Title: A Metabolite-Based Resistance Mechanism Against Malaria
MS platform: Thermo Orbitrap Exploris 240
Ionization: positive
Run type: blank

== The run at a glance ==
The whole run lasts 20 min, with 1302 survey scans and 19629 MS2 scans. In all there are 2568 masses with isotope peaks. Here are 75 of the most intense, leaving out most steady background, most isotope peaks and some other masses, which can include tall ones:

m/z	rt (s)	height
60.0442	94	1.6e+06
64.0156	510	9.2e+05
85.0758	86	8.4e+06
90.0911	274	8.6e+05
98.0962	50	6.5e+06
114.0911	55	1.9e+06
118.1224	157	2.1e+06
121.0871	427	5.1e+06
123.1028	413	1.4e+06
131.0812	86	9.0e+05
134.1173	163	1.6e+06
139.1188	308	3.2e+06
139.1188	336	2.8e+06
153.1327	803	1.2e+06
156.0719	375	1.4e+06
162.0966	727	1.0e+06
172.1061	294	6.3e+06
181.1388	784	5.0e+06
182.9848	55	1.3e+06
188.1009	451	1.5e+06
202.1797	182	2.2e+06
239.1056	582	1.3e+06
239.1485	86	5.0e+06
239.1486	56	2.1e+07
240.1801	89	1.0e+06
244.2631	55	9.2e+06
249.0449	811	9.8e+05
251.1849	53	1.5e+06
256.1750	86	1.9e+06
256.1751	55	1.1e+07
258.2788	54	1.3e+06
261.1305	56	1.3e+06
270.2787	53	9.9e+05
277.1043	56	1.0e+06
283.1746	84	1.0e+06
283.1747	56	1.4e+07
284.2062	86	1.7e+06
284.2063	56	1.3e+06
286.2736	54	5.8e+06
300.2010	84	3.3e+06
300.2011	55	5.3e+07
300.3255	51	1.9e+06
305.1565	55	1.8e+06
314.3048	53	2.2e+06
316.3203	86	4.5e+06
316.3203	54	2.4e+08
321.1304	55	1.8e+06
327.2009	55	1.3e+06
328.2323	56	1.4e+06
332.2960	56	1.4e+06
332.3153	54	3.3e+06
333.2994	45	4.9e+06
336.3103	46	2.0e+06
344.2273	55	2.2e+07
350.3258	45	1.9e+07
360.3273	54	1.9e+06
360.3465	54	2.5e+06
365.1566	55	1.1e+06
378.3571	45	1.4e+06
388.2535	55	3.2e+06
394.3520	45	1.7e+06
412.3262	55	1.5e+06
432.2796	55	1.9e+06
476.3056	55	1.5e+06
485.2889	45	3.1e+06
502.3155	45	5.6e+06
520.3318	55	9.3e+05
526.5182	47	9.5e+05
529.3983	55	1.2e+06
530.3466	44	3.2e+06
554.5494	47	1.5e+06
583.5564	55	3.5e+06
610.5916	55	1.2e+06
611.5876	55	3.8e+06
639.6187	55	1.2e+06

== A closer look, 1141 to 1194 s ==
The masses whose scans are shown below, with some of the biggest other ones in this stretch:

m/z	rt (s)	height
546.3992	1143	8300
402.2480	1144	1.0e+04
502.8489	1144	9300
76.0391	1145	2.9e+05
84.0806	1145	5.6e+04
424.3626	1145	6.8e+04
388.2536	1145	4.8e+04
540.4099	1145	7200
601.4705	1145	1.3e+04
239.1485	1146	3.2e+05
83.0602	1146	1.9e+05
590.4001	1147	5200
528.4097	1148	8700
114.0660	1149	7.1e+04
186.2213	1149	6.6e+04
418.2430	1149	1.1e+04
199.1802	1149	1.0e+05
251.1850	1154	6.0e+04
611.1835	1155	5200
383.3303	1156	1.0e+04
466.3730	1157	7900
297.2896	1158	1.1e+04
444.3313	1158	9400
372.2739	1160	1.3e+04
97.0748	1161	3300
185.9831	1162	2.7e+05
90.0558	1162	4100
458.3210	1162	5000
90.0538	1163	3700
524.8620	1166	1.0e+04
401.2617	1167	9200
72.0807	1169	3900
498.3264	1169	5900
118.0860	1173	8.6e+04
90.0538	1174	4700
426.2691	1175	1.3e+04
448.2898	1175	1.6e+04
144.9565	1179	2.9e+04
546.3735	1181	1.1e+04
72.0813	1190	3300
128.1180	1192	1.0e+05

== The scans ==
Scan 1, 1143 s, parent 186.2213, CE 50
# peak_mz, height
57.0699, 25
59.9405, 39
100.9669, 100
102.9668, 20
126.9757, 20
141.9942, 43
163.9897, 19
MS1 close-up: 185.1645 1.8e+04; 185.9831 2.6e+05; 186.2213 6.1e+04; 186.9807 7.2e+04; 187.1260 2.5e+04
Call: Ion formula probably C12H28N+. Much of the strong signal is not assigned to this ion. The spectrum may be mixed.

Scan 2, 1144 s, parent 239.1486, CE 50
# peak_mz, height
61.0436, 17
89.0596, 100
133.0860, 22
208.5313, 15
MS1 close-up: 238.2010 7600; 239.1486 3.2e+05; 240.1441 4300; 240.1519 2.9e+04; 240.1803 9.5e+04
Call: C10H23O6+; most likely C10H22O6 as [M+H]+. No structure assigned.
Possible structures for C10H22O6 [M+H]+ (probability): pentaethylene glycol, OCCOCCOCCOCCOCCO (0.37); other (0.63)
Peak formulas, by exact mass: 89.0596 C4H9O2+; 133.0860 C6H13O3+

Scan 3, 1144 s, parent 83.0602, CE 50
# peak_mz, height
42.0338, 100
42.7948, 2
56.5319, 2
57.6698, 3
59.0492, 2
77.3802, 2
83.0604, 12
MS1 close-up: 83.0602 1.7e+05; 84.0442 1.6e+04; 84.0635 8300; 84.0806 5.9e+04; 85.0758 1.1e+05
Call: Ion formula C4H7N2+; adduct and structure open.
Peak formulas, by exact mass: 42.0338 C2H4N+ (C2H3N lost); 83.0604 C4H7N2+ precursor

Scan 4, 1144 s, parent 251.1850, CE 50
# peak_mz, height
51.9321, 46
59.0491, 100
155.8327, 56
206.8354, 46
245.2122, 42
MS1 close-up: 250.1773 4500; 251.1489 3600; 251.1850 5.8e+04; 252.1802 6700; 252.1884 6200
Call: Ion formula C12H27O5+; adduct and structure open. A better scan would help confirm this. Much of the strong signal is not assigned to this ion.

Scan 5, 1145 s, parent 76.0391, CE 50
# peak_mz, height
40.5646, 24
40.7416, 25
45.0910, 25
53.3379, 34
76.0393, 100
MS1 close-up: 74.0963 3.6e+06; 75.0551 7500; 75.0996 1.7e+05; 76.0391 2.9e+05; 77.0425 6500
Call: Ion formula probably C2H6NO2+. A better scan would help confirm this. Much of the strong signal is not assigned to this ion.

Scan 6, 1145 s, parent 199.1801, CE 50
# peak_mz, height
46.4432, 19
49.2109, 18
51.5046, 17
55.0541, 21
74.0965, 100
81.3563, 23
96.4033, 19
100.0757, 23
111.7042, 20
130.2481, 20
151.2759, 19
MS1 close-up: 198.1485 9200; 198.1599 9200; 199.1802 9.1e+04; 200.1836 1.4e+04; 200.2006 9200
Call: C11H23N2O+; most likely C11H22N2O as [M+H]+. No structure assigned. Much of the strong signal is not assigned to this ion.

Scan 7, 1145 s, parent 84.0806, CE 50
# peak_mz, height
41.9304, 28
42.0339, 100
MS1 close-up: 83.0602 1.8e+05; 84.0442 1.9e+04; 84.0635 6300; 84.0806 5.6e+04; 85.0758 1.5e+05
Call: Ion formula C5H10N+; adduct and structure open. A better scan would help confirm this.
Peak formulas, by exact mass: 42.0339 C2H4N+ (C3H6 lost)

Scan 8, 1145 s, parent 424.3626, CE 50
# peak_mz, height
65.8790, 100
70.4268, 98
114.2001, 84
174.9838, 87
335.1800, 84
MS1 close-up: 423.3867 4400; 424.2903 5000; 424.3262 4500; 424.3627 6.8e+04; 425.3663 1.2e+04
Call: Ion formula probably C22H50NO6+. A better scan would help confirm this. Much of the strong signal is not assigned to this ion.

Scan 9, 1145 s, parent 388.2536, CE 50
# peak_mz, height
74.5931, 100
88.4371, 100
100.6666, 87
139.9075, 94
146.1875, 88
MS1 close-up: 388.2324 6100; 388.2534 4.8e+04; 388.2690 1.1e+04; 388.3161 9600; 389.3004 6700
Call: Ion formula probably C16H38NO9+. A better scan would help confirm this. Much of the strong signal is not assigned to this ion.

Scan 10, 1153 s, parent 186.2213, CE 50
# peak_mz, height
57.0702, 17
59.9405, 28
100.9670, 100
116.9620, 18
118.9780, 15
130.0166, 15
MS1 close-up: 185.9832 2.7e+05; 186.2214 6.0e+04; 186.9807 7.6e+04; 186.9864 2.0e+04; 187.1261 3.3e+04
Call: Ion formula C12H28N+; adduct and structure open. A better scan would help confirm this. Much of the strong signal is not assigned to this ion. The spectrum may be mixed.

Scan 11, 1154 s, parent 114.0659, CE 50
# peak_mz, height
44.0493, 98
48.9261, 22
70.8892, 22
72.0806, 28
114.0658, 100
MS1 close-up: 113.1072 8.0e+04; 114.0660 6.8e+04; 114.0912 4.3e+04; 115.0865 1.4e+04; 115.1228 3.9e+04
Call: Ion formula probably C4H8N3O+. The spectrum may be mixed.
Possible structures for C4H7N3O [M+H]+ (probability): Creatinine, CN1CC(=O)NC1=N (0.26); other (0.74)
Peak formulas, by exact mass: 44.0493 C2H6N+ (C2H2N2O lost); 114.0658 C4H8N3O+ precursor

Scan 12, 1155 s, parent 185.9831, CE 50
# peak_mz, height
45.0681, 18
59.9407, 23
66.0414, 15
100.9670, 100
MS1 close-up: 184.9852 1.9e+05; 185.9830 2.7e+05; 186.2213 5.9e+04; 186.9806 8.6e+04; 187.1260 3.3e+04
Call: Likely inorganic or metal-containing ion.

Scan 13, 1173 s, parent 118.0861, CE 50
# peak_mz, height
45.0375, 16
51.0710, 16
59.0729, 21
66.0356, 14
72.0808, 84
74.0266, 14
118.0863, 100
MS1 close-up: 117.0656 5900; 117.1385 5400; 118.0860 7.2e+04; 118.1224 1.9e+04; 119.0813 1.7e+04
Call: Ion formula C5H12NO2+; adduct and structure open. Likely class: Carboxylic acids and derivatives.
Peak formulas, by exact mass: 72.0808 C4H10N+ (CH2O2 lost); 118.0863 C5H12NO2+ precursor

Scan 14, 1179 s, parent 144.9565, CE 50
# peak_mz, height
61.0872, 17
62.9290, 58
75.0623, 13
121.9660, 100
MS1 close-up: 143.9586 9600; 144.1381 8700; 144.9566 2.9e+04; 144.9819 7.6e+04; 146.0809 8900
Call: Likely inorganic or metal-containing ion. The spectrum may be mixed.

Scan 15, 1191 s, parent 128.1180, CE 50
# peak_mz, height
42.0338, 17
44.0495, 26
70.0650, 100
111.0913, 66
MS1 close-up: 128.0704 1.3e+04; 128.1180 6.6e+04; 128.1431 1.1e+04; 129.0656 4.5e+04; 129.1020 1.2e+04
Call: Ion formula C6H14N3+; adduct and structure open.
Peak formulas, by exact mass: 42.0338 C2H4N+ (C4H10N2 lost); 44.0495 C2H6N+ (C4H8N2 lost); 70.0650 C4H8N+ (C2H6N2 lost); 111.0913 C6H11N2+ (NH3 lost)

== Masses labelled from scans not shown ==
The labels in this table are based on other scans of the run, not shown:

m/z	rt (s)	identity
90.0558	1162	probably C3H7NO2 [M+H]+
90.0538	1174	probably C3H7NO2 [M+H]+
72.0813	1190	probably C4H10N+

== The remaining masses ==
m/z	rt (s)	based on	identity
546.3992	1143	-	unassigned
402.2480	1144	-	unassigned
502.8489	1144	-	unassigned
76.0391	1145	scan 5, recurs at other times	tentatively C2H6NO2+ (the spectrum may be mixed) (perhaps background, or a peak's tail)
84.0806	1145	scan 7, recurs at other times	probably C5H10N+ (perhaps background, or a peak's tail)
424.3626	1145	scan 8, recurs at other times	tentatively C22H50NO6+ (the spectrum may be mixed) (perhaps background, or a peak's tail)
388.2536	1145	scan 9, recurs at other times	tentatively C16H38NO9+ (the spectrum may be mixed) (perhaps background, or a peak's tail)
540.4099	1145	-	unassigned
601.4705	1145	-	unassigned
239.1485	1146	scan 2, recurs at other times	probably C10H22O6 [M+H]+ (perhaps background, or a peak's tail)
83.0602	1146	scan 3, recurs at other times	C4H7N2+ (perhaps background, or a peak's tail)
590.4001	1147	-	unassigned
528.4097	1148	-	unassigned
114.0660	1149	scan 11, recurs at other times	tentatively C4H8N3O+ (the spectrum may be mixed) (perhaps background, or a peak's tail)
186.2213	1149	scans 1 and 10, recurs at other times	tentatively C12H28N+ (the spectrum may be mixed) (perhaps background, or a peak's tail)
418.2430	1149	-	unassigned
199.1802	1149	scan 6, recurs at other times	probably C11H22N2O [M+H]+ (the spectrum may be mixed) (perhaps background, or a peak's tail)
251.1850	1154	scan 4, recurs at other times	probably C12H27O5+ (the spectrum may be mixed) (perhaps background, or a peak's tail)
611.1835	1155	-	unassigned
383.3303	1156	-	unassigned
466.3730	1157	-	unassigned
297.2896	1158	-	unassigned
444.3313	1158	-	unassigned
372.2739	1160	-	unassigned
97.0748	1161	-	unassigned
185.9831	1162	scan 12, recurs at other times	probably an inorganic or metal-containing ion (perhaps background, or a peak's tail)
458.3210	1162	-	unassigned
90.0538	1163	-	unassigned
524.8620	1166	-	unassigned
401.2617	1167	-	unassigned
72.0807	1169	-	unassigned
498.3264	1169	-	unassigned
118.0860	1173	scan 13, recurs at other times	C5H12NO2+ (perhaps background, or a peak's tail)
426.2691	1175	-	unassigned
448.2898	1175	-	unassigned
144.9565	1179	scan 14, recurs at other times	probably an inorganic or metal-containing ion (perhaps background, or a peak's tail)
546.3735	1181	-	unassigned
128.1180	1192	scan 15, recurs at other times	C6H14N3+ (perhaps background, or a peak's tail)